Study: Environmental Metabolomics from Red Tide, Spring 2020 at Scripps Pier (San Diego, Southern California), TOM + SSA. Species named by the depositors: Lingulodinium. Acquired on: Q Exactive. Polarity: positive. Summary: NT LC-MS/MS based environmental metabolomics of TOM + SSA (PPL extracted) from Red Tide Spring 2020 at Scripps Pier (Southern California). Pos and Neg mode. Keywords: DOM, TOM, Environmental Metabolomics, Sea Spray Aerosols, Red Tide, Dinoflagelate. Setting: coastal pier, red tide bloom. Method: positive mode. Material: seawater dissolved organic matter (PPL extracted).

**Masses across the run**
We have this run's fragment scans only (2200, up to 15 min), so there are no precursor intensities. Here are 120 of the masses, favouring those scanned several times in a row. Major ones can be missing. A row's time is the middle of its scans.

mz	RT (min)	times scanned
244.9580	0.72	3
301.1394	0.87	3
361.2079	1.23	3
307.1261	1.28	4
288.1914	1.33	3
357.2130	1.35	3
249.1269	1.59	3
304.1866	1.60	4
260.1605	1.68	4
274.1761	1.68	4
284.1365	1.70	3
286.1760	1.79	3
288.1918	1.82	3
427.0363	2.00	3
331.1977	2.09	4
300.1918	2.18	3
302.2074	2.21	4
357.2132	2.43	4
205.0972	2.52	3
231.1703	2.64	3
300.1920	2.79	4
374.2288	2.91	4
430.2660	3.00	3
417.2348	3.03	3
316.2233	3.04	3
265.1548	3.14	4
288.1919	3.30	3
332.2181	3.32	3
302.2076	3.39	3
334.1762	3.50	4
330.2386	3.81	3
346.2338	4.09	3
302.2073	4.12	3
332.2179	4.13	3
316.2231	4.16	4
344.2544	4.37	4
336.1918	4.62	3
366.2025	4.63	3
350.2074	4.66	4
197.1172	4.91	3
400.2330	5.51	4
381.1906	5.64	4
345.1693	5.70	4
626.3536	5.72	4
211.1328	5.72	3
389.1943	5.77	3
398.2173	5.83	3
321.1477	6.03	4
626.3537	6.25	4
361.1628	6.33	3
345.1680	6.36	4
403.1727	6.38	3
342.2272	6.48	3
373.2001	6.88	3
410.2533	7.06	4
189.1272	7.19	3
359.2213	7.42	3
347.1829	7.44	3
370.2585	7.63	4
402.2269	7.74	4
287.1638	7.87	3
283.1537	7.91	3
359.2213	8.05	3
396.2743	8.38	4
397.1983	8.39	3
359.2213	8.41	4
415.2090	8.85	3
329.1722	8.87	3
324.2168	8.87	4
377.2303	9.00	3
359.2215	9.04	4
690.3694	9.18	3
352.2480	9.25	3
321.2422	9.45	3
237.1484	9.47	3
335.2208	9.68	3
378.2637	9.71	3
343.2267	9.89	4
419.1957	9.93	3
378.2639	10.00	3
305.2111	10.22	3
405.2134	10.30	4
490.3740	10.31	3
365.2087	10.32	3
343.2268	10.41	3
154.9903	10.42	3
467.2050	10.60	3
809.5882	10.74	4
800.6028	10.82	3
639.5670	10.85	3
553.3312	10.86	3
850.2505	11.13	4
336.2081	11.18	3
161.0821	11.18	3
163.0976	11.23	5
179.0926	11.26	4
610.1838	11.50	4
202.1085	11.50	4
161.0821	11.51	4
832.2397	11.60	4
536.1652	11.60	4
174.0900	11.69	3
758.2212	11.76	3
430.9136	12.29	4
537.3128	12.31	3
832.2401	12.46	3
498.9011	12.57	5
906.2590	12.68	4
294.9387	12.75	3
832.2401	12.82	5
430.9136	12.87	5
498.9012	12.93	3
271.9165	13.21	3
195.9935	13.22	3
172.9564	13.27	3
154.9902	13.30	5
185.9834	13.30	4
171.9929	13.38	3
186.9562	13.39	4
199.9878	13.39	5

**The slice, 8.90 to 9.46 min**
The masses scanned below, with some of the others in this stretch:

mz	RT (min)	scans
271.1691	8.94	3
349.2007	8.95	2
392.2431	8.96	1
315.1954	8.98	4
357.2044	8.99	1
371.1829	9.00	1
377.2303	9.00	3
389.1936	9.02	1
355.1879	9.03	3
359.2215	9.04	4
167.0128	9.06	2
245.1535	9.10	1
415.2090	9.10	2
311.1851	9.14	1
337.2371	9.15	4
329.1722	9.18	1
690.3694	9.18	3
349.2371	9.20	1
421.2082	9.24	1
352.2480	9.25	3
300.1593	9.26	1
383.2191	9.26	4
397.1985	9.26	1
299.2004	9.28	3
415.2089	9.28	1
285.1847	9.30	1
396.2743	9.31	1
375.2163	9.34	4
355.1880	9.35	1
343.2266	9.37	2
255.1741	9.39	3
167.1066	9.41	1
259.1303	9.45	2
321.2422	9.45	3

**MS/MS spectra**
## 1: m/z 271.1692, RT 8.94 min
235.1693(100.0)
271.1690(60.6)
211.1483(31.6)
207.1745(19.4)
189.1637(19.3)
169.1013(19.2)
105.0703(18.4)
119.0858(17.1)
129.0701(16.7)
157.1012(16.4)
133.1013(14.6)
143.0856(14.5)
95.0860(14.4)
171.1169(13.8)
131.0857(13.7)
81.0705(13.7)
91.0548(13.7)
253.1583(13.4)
Composition C18H23O2+; not identified further. (p = 1.00).
Peak formulas, by exact mass:
271.1690: C18H23O2+ precursor
253.1583: C18H21O+
211.1483: C16H19+
189.1637: C14H21+
171.1169: C13H15+
169.1013: C13H13+
157.1012: C12H13+
143.0856: C11H11+
133.1013: C10H13+
131.0857: C10H11+
129.0701: C10H9+
119.0858: C9H11+
105.0703: C8H9+
95.0860: C7H11+
91.0548: C7H7+
81.0705: C6H9+

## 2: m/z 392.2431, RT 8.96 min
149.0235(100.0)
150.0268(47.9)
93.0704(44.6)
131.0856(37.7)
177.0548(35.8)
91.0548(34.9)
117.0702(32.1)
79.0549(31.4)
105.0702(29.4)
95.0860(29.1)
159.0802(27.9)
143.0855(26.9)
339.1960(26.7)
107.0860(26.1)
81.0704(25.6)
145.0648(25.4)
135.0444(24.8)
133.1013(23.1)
C22H34NO5+; most likely C22H30O5 as [M+NH4]+. No structure assigned. (p = 0.77).
Peak formulas, by exact mass:
339.1960: C22H27O3+
177.0548: C10H9O3+
159.0802: C11H11O+
149.0235: C8H5O3+
145.0648: C10H9O+
143.0855: C11H11+
135.0444: C8H7O2+
133.1013: C10H13+
131.0856: C10H11+
117.0702: C9H9+
107.0860: C8H11+
105.0702: C8H9+
95.0860: C7H11+
93.0704: C7H9+
91.0548: C7H7+
81.0704: C6H9+
79.0549: C6H7+

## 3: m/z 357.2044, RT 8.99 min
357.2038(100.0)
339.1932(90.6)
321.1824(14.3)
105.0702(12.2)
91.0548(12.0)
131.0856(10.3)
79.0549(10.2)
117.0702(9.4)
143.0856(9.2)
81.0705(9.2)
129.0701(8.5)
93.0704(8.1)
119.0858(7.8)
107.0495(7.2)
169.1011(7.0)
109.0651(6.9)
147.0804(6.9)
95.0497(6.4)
Small ions: 169.1011 C13H13+, 147.0804 C10H11O+, 143.0856 C11H11+, 131.0856 C10H11+, 129.0701 C10H9+, 119.0858 C9H11+, 117.0702 C9H9+, 109.0651 C7H9O+, 107.0495 C7H7O+, 105.0702 C8H9+, 95.0497 C6H7O+, 93.0704 C7H9+, 91.0548 C7H7+. Ranked ion formulas (unconfirmed): C20H30NaO4+ 0.09; C15H34O7P+ 0.08.

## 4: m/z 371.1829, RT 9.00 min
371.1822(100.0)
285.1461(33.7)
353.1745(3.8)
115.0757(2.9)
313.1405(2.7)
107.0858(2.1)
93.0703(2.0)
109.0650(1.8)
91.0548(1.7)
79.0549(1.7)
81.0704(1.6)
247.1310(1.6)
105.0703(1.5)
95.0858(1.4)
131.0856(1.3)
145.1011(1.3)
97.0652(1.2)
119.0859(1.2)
C20H28NaO5+; most likely C20H28O5 as [M+Na]+. No structure assigned. (p = 0.97).
Peak formulas, by exact mass:
371.1822: C20H28NaO5+ precursor
313.1405: C17H22NaO4+
285.1461: C16H22NaO3+
247.1310: C13H20NaO3+
115.0757: C6H11O2+
109.0650: C7H9O+
107.0858: C8H11+
105.0703: C8H9+
95.0858: C7H11+
93.0703: C7H9+
91.0548: C7H7+
81.0704: C6H9+
79.0549: C6H7+

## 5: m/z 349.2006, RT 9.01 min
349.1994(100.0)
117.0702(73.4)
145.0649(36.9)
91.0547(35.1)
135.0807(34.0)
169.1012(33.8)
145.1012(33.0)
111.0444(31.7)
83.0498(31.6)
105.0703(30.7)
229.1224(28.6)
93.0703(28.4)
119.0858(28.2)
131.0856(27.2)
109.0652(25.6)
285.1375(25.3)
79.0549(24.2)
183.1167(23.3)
Comes out with scan 4, and together they fit one molecule, C20H28O5, as [M+Na]+ there and [M+H]+ here. That would make the ion C20H29O5+.
Peak formulas, by exact mass:
349.1994: C20H29O5+ precursor
229.1224: C15H17O2+
183.1167: C14H15+
169.1012: C13H13+
145.1012: C11H13+
145.0649: C10H9O+
135.0807: C9H11O+
131.0856: C10H11+
119.0858: C9H11+
117.0702: C9H9+
111.0444: C6H7O2+
109.0652: C7H9O+
105.0703: C8H9+
93.0703: C7H9+
91.0547: C7H7+
83.0498: C5H7O+
79.0549: C6H7+

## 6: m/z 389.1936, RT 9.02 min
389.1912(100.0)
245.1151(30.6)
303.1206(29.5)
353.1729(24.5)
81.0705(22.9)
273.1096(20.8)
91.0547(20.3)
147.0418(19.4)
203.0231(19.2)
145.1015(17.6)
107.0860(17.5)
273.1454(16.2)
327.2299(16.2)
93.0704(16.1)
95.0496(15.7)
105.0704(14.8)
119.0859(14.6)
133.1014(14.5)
Losses from the precursor: 2 H2O to 353.1729. Ranked ion formulas (unconfirmed): C15H34O9P+ 0.66; C20H30NaO6+ 0.10. The first would be C15H33O9P as [M+H]+. Assuming C15H34O9P+: assigned ions: 353.1729 C15H30O7P+, 303.1206 C10H24O8P+, 273.1096 C9H22O7P+, 245.1151 C8H22O6P+, 145.1015 C11H13+, 133.1014 C10H13+, 119.0859 C9H11+, 107.0860 C8H11+, 105.0704 C8H9+, 95.0496 C6H7O+, 93.0704 C7H9+, 91.0547 C7H7+, 81.0705 C6H9+.

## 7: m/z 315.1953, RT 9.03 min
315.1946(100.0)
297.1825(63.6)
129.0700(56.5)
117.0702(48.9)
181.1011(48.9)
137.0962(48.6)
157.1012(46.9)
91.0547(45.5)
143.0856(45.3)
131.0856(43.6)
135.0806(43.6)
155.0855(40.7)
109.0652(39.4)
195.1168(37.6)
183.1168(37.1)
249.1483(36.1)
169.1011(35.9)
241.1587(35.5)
Composition C20H27O3+; not identified further. (p = 1.00).
Peak formulas, by exact mass:
315.1946: C20H27O3+ precursor
249.1483: C15H21O3+
241.1587: C17H21O+
195.1168: C15H15+
183.1168: C14H15+
181.1011: C14H13+
169.1011: C13H13+
157.1012: C12H13+
155.0855: C12H11+
143.0856: C11H11+
137.0962: C9H13O+
135.0806: C9H11O+
131.0856: C10H11+
129.0700: C10H9+
117.0702: C9H9+
109.0652: C7H9O+
91.0547: C7H7+

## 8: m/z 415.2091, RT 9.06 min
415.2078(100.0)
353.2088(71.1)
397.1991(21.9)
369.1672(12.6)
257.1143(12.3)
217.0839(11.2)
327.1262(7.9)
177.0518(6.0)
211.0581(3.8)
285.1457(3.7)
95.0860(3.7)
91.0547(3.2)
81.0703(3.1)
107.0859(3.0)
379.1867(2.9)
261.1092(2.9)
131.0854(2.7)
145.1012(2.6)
C22H32NaO6+; most likely C22H32O6 as [M+Na]+. No structure assigned. (p = 0.86).
Peak formulas, by exact mass:
415.2078: C22H32NaO6+ precursor
397.1991: C22H30NaO5+
369.1672: C20H26NaO5+
353.2088: C21H30NaO3+
285.1457: C16H22NaO3+
261.1092: C13H18NaO4+
257.1143: C14H18NaO3+
217.0839: C11H14NaO3+
211.0581: C8H12NaO5+
177.0518: C8H10NaO3+
107.0859: C8H11+
95.0860: C7H11+
91.0547: C7H7+
81.0703: C6H9+

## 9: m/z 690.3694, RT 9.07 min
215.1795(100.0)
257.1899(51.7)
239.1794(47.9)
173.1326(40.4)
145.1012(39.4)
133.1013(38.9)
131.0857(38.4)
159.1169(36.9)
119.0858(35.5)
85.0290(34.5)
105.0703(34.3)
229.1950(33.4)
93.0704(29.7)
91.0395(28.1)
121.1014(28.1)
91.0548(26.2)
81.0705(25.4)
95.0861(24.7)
Tentative composition C33H56NO14+.
Peak formulas, by exact mass:
257.1899: C18H25O+
239.1794: C18H23+
229.1950: C17H25+
215.1795: C16H23+
173.1326: C13H17+
159.1169: C12H15+
145.1012: C11H13+
133.1013: C10H13+
131.0857: C10H11+
121.1014: C9H13+
119.0858: C9H11+
105.0703: C8H9+
95.0861: C7H11+
93.0704: C7H9+
91.0548: C7H7+
91.0395: C3H7O3+
85.0290: C4H5O2+
81.0705: C6H9+

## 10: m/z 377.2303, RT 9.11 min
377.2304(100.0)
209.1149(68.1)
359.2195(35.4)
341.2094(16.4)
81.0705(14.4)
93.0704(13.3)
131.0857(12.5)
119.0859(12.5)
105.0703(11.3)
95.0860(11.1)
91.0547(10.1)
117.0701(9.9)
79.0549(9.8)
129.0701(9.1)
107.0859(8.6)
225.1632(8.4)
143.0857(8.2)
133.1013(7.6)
Losses from the precursor: H2O to 359.2195, 2 H2O to 341.2094. Small ions: 143.0857 C11H11+, 133.1013 C10H13+, 131.0857 C10H11+, 129.0701 C10H9+, 119.0859 C9H11+, 117.0701 C9H9+, 107.0859 C8H11+, 105.0703 C8H9+, 95.0860 C7H11+, 93.0704 C7H9+, 91.0547 C7H7+. Ranked ion formulas (unconfirmed): C20H34NaO5+ 0.15.

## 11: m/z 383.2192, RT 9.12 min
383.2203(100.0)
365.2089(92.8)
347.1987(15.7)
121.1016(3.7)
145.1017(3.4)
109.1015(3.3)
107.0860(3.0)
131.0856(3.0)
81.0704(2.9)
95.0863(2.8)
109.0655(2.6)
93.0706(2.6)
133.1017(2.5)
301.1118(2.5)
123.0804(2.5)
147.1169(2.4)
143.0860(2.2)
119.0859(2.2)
Tentatively Iloprost, CC#CCC(C)C(O)C=CC1C(O)CC2CC(=CCCCC(=O)O)CC21 (C22H32O4, [M+Na]+). (p = 0.64).
Peak formulas, by exact mass:
383.2203: C22H32NaO4+ precursor
365.2089: C22H30NaO3+
Possible structures for C22H32O4 [M+Na]+ (probability):
Iloprost, CC#CCC(C)C(O)C=CC1C(O)CC2CC(=CCCCC(=O)O)CC21, p=0.64
O=C(O)CCCC=C1CC2CC(O)C(C#CC(O)C3CCCCC3)C2C1, p=0.11
CC#CCC(C)CC=C(O)C1C(O)CC2C=C(CCCCC(=O)O)CC21, p=0.04
O=C(O)CCCC=C1CC2C1CCC(O)C2C#CCC1(O)CCCCC1, p=0.04
none of these, p=0.17

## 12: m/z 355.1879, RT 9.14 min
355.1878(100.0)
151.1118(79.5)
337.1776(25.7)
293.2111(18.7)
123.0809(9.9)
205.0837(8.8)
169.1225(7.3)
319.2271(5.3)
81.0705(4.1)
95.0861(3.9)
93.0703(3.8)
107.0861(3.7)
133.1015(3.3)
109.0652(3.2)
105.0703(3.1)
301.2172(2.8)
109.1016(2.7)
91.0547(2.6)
C20H28NaO4+; most likely C20H28O4 as [M+Na]+. No structure assigned. (p = 0.98).
Peak formulas, by exact mass:
355.1878: C20H28NaO4+ precursor
337.1776: C20H26NaO3+
205.0837: C10H14NaO3+
169.1225: C10H17O2+
151.1118: C10H15O+
133.1015: C10H13+
123.0809: C8H11O+
107.0861: C8H11+
95.0861: C7H11+
93.0703: C7H9+
81.0705: C6H9+

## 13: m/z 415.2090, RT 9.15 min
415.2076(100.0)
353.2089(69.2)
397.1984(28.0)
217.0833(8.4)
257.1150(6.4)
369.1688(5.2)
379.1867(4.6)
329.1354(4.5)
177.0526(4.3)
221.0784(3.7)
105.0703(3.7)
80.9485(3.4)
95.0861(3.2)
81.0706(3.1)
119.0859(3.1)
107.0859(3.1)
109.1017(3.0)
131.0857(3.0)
C22H32NaO6+; most likely C22H32O6 as [M+Na]+. No structure assigned. (p = 0.86).
Peak formulas, by exact mass:
415.2076: C22H32NaO6+ precursor
397.1984: C22H30NaO5+
369.1688: C20H26NaO5+
353.2089: C21H30NaO3+
329.1354: C17H22NaO5+
257.1150: C14H18NaO3+
221.0784: C10H14NaO4+
217.0833: C11H14NaO3+
177.0526: C8H10NaO3+
131.0857: C10H11+
119.0859: C9H11+
109.1017: C8H13+
107.0859: C8H11+
105.0703: C8H9+
95.0861: C7H11+
81.0706: C6H9+

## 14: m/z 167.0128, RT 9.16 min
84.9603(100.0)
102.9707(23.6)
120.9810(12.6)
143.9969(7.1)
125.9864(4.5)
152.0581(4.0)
Reads as inorganic or metal-containing ion. (p = 0.80)

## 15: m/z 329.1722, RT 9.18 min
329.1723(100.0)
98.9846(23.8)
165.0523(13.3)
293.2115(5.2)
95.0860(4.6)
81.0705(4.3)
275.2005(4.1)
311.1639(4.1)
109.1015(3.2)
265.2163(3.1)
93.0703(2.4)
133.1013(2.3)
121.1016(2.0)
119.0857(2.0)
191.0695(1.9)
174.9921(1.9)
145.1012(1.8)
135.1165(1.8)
Small ions: 145.1012 C11H13+, 133.1013 C10H13+, 121.1016 C9H13+, 119.0857 C9H11+, 109.1015 C8H13+, 95.0860 C7H11+, 93.0703 C7H9+. Ranked ion formulas (unconfirmed): C18H26NaO4+ 0.10.

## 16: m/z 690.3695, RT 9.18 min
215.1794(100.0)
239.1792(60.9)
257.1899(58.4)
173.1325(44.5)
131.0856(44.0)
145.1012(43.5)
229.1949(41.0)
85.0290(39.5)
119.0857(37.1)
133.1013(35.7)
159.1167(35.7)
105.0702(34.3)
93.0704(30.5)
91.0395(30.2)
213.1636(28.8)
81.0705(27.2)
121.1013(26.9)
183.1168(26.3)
Tentative composition C33H56NO14+.
Peak formulas, by exact mass:
257.1899: C18H25O+
239.1792: C18H23+
229.1949: C17H25+
215.1794: C16H23+
213.1636: C16H21+
183.1168: C14H15+
173.1325: C13H17+
159.1167: C12H15+
145.1012: C11H13+
133.1013: C10H13+
131.0856: C10H11+
121.1013: C9H13+
119.0857: C9H11+
105.0702: C8H9+
93.0704: C7H9+
91.0395: C3H7O3+
85.0290: C4H5O2+
81.0705: C6H9+

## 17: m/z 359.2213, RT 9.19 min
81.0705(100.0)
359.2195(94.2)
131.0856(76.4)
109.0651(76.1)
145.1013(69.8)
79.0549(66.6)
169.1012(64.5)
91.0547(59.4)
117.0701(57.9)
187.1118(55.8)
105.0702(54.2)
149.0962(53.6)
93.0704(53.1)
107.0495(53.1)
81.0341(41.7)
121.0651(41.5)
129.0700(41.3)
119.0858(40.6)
Small ions: 169.1012 C13H13+, 149.0962 C10H13O+, 145.1013 C11H13+, 131.0856 C10H11+, 129.0700 C10H9+, 121.0651 C8H9O+, 119.0858 C9H11+, 117.0701 C9H9+, 109.0651 C7H9O+, 107.0495 C7H7O+, 105.0702 C8H9+, 93.0704 C7H9+, 91.0547 C7H7+. Often a marker: 91.0547 (benzyl or tropylium); isomers are possible.

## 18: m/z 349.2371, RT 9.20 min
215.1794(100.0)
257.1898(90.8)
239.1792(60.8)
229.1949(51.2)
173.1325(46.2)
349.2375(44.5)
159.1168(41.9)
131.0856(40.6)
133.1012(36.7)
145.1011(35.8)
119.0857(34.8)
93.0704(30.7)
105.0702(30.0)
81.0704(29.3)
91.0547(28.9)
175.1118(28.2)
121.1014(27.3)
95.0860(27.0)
Composition C21H33O4+; not identified further. (p = 1.00).
Peak formulas, by exact mass:
349.2375: C21H33O4+ precursor
257.1898: C18H25O+
239.1792: C18H23+
229.1949: C17H25+
215.1794: C16H23+
175.1118: C12H15O+
173.1325: C13H17+
159.1168: C12H15+
145.1011: C11H13+
133.1012: C10H13+
131.0856: C10H11+
121.1014: C9H13+
119.0857: C9H11+
105.0702: C8H9+
95.0860: C7H11+
93.0704: C7H9+
91.0547: C7H7+
81.0704: C6H9+

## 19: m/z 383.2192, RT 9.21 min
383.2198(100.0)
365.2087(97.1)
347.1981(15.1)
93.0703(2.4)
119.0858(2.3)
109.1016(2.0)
Tentatively Iloprost, CC#CCC(C)C(O)C=CC1C(O)CC2CC(=CCCCC(=O)O)CC21 (C22H32O4, [M+Na]+). (p = 0.66).
Peak formulas, by exact mass:
383.2198: C22H32NaO4+ precursor
365.2087: C22H30NaO3+
Possible structures for C22H32O4 [M+Na]+ (probability):
Iloprost, CC#CCC(C)C(O)C=CC1C(O)CC2CC(=CCCCC(=O)O)CC21, p=0.66
O=C(O)CCCC=C1CC2CC(O)C(C#CC(O)C3CCCCC3)C2C1, p=0.11
CC#CCC(C)CC=C(O)C1C(O)CC2C=C(CCCCC(=O)O)CC21, p=0.04
O=C(O)CCCC=C1CC2C1CCC(O)C2C#CCC1(O)CCCCC1, p=0.04
none of these, p=0.15

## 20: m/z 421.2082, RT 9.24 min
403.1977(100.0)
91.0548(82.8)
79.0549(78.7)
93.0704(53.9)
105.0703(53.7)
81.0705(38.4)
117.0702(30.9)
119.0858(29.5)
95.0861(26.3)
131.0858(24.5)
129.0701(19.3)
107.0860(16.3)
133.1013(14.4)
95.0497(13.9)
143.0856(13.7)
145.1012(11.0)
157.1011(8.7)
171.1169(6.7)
Losses from the precursor: H2O to 403.1977. Small ions: 171.1169 C13H15+, 157.1011 C12H13+, 145.1012 C11H13+, 143.0856 C11H11+, 133.1013 C10H13+, 131.0858 C10H11+, 129.0701 C10H9+, 119.0858 C9H11+, 117.0702 C9H9+, 107.0860 C8H11+, 105.0703 C8H9+, 95.0861 C7H11+, 95.0497 C6H7O+, 93.0704 C7H9+, 91.0548 C7H7+. Often a marker: 91.0548 (benzyl or tropylium); isomers are possible.

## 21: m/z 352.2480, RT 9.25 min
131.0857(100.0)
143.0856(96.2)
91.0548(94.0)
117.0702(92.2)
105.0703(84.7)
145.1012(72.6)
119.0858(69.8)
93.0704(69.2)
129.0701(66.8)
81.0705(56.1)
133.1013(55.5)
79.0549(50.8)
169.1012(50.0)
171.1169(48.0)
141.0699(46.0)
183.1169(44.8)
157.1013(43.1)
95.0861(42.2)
C20H34NO4+; most likely C20H30O4 as [M+NH4]+. No structure assigned. (p = 0.89).
Peak formulas, by exact mass:
183.1169: C14H15+
171.1169: C13H15+
169.1012: C13H13+
157.1013: C12H13+
145.1012: C11H13+
143.0856: C11H11+
141.0699: C11H9+
133.1013: C10H13+
131.0857: C10H11+
129.0701: C10H9+
119.0858: C9H11+
117.0702: C9H9+
105.0703: C8H9+
95.0861: C7H11+
93.0704: C7H9+
91.0548: C7H7+
81.0705: C6H9+
79.0549: C6H7+

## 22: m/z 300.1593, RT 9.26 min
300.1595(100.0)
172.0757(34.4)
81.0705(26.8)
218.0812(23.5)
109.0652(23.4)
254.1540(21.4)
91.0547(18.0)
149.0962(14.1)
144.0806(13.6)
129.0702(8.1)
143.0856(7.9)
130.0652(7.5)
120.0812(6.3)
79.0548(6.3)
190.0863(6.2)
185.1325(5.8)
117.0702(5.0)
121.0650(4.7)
C18H22NO3+; most likely C18H21NO3 as [M+H]+. No structure assigned. (p = 0.75).
Peak formulas, by exact mass:
300.1595: C18H22NO3+ precursor
254.1540: C17H20NO+
218.0812: C12H12NO3+
190.0863: C11H12NO2+
185.1325: C14H17+
172.0757: C11H10NO+
149.0962: C10H13O+
144.0806: C10H10N+
143.0856: C11H11+
130.0652: C9H8N+
129.0702: C10H9+
121.0650: C8H9O+
120.0812: C8H10N+
117.0702: C9H9+
109.0652: C7H9O+
91.0547: C7H7+
81.0705: C6H9+
79.0548: C6H7+

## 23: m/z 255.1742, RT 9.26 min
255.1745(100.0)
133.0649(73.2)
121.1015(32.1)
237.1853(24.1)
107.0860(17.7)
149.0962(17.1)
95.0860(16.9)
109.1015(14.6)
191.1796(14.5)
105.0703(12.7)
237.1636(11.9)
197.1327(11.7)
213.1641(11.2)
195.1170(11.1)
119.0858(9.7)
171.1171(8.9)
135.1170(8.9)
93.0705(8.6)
Tentative composition C18H23O+. (p = 0.89).
Peak formulas, by exact mass:
255.1745: C18H23O+ precursor
237.1636: C18H21+
213.1641: C16H21+
197.1327: C15H17+
195.1170: C15H15+
171.1171: C13H15+
149.0962: C10H13O+
135.1170: C10H15+
133.0649: C9H9O+
121.1015: C9H13+
119.0858: C9H11+
109.1015: C8H13+
107.0860: C8H11+
105.0703: C8H9+
95.0860: C7H11+
93.0705: C7H9+

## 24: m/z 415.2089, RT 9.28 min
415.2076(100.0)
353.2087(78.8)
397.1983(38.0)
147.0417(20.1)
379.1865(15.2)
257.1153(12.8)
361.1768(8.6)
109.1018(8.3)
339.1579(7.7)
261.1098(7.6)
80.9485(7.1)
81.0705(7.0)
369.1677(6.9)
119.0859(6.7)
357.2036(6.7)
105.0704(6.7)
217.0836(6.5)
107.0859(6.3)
C22H32NaO6+; most likely C22H32O6 as [M+Na]+. No structure assigned. (p = 0.84).
Peak formulas, by exact mass:
415.2076: C22H32NaO6+ precursor
397.1983: C22H30NaO5+
369.1677: C20H26NaO5+
357.2036: C20H30NaO4+
353.2087: C21H30NaO3+
339.1579: C19H24NaO4+
261.1098: C13H18NaO4+
257.1153: C14H18NaO3+
217.0836: C11H14NaO3+
147.0417: C7H8NaO2+
119.0859: C9H11+
109.1018: C8H13+
107.0859: C8H11+
105.0704: C8H9+
81.0705: C6H9+

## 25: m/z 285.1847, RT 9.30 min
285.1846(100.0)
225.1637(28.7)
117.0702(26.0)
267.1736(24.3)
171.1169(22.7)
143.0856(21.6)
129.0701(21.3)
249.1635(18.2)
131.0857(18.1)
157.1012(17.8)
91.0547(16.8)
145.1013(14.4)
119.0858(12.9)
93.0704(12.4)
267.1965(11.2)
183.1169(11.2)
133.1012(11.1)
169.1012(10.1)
Composition C19H25O2+; not identified further. Possibly formed in the source. (p = 1.00).
Peak formulas, by exact mass:
285.1846: C19H25O2+ precursor
249.1635: C19H21+
225.1637: C17H21+
183.1169: C14H15+
171.1169: C13H15+
169.1012: C13H13+
157.1012: C12H13+
145.1013: C11H13+
143.0856: C11H11+
133.1012: C10H13+
131.0857: C10H11+
129.0701: C10H9+
119.0858: C9H11+
117.0702: C9H9+
93.0704: C7H9+
91.0547: C7H7+

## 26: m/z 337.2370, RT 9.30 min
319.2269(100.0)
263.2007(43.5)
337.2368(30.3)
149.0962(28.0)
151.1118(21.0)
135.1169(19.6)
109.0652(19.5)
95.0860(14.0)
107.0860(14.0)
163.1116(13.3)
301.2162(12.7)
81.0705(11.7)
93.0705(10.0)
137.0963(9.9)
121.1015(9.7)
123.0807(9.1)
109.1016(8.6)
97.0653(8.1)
Composition C20H33O4+; not identified further. (p = 0.99).
Peak formulas, by exact mass:
337.2368: C20H33O4+ precursor
319.2269: C20H31O3+
301.2162: C20H29O2+
263.2007: C17H27O2+
163.1116: C11H15O+
151.1118: C10H15O+
149.0962: C10H13O+
137.0963: C9H13O+
135.1169: C10H15+
123.0807: C8H11O+
121.1015: C9H13+
109.1016: C8H13+
109.0652: C7H9O+
107.0860: C8H11+
97.0653: C6H9O+
95.0860: C7H11+
93.0705: C7H9+
81.0705: C6H9+

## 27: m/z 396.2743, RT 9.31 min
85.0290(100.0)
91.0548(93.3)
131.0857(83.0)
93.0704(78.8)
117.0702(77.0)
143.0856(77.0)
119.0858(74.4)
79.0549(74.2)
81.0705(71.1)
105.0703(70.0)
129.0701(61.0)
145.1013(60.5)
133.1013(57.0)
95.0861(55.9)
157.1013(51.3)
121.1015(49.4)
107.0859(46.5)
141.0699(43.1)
Composition C22H38NO5+; not identified further. (p = 1.00).
Peak formulas, by exact mass:
157.1013: C12H13+
145.1013: C11H13+
143.0856: C11H11+
141.0699: C11H9+
133.1013: C10H13+
131.0857: C10H11+
129.0701: C10H9+
121.1015: C9H13+
119.0858: C9H11+
117.0702: C9H9+
107.0859: C8H11+
105.0703: C8H9+
95.0861: C7H11+
93.0704: C7H9+
91.0548: C7H7+
85.0290: C4H5O2+
81.0705: C6H9+
79.0549: C6H7+

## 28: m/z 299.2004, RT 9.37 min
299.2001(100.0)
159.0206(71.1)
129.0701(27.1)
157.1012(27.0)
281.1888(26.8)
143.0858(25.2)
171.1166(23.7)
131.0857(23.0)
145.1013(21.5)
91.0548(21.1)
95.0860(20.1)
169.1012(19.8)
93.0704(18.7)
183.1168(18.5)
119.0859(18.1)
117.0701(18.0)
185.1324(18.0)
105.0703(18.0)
Composition C20H27O2+; not identified further. (p = 1.00).
Peak formulas, by exact mass:
299.2001: C20H27O2+ precursor
185.1324: C14H17+
183.1168: C14H15+
171.1166: C13H15+
169.1012: C13H13+
157.1012: C12H13+
145.1013: C11H13+
143.0858: C11H11+
131.0857: C10H11+
129.0701: C10H9+
119.0859: C9H11+
117.0701: C9H9+
105.0703: C8H9+
95.0860: C7H11+
93.0704: C7H9+
91.0548: C7H7+

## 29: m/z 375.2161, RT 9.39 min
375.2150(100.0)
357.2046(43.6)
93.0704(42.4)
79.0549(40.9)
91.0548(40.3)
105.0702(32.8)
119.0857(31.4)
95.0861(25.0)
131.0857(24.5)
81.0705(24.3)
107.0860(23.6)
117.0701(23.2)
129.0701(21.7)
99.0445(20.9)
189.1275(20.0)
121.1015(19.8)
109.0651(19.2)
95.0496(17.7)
Composition C22H31O5+; not identified further. (p = 1.00).
Peak formulas, by exact mass:
375.2150: C22H31O5+ precursor
189.1275: C13H17O+
131.0857: C10H11+
129.0701: C10H9+
121.1015: C9H13+
119.0857: C9H11+
117.0701: C9H9+
109.0651: C7H9O+
107.0860: C8H11+
105.0702: C8H9+
99.0445: C5H7O2+
95.0861: C7H11+
95.0496: C6H7O+
93.0704: C7H9+
91.0548: C7H7+
81.0705: C6H9+
79.0549: C6H7+

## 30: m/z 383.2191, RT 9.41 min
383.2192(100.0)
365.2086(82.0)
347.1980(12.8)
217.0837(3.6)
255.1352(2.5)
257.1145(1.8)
Tentatively Iloprost, CC#CCC(C)C(O)C=CC1C(O)CC2CC(=CCCCC(=O)O)CC21 (C22H32O4, [M+Na]+). (p = 0.67).
Peak formulas, by exact mass:
383.2192: C22H32NaO4+ precursor
365.2086: C22H30NaO3+
217.0837: C11H14NaO3+
Possible structures for C22H32O4 [M+Na]+ (probability):
Iloprost, CC#CCC(C)C(O)C=CC1C(O)CC2CC(=CCCCC(=O)O)CC21, p=0.67
O=C(O)CCCC=C1CC2CC(O)C(C#CC(O)C3CCCCC3)C2C1, p=0.11
CC#CCC(C)CC=C(O)C1C(O)CC2C=C(CCCCC(=O)O)CC21, p=0.04
O=C(O)CCCC=C1CC2C1CCC(O)C2C#CCC1(O)CCCCC1, p=0.04
none of these, p=0.14

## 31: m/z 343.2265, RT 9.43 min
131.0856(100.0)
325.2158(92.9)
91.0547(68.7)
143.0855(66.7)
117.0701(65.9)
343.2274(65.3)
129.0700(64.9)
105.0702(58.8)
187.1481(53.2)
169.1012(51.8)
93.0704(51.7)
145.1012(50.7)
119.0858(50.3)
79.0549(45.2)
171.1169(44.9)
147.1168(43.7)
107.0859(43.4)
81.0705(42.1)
Composition C22H31O3+; not identified further. (p = 1.00).
Peak formulas, by exact mass:
343.2274: C22H31O3+ precursor
325.2158: C22H29O2+
187.1481: C14H19+
171.1169: C13H15+
169.1012: C13H13+
147.1168: C11H15+
145.1012: C11H13+
143.0855: C11H11+
131.0856: C10H11+
129.0700: C10H9+
119.0858: C9H11+
117.0701: C9H9+
107.0859: C8H11+
105.0702: C8H9+
93.0704: C7H9+
91.0547: C7H7+
81.0705: C6H9+
79.0549: C6H7+

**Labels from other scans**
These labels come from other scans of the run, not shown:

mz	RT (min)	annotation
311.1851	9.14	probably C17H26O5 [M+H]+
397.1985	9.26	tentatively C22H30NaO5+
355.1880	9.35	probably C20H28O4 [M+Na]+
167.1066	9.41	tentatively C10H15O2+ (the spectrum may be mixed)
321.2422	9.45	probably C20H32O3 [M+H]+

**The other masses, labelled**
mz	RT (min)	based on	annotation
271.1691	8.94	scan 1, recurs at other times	C18H23O2+ (perhaps background, or a peak's tail)
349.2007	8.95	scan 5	C20H29O5+
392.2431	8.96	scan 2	probably C22H30O5 [M+NH4]+
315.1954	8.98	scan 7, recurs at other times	C20H27O3+ (perhaps background, or a peak's tail)
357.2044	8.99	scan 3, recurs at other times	unknown (perhaps background, or a peak's tail)
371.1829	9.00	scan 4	probably C20H28O5 [M+Na]+
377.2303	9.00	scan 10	unknown
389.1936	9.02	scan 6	unknown
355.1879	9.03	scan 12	probably C20H28O4 [M+Na]+
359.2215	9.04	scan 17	unknown
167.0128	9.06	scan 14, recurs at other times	probably an inorganic or metal-containing ion (perhaps background, or a peak's tail)
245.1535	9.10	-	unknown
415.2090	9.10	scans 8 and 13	probably C22H32O6 [M+Na]+
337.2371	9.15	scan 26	C20H33O4+
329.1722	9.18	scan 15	unknown
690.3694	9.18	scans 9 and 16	tentatively C33H56NO14+
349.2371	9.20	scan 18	C21H33O4+
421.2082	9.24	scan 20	unknown
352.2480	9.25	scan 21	probably C20H30O4 [M+NH4]+
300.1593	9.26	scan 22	probably C18H21NO3 [M+H]+
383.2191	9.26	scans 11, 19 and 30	tentatively Iloprost, C22H32O4 [M+Na]+
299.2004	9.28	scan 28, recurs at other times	C20H27O2+ (perhaps background, or a peak's tail)
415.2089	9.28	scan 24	probably C22H32O6 [M+Na]+
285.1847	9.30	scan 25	C19H25O2+
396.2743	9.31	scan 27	C22H38NO5+
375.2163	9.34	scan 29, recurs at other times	C22H31O5+ (perhaps background, or a peak's tail)
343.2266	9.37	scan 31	C22H31O3+
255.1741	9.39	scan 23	tentatively C18H23O+
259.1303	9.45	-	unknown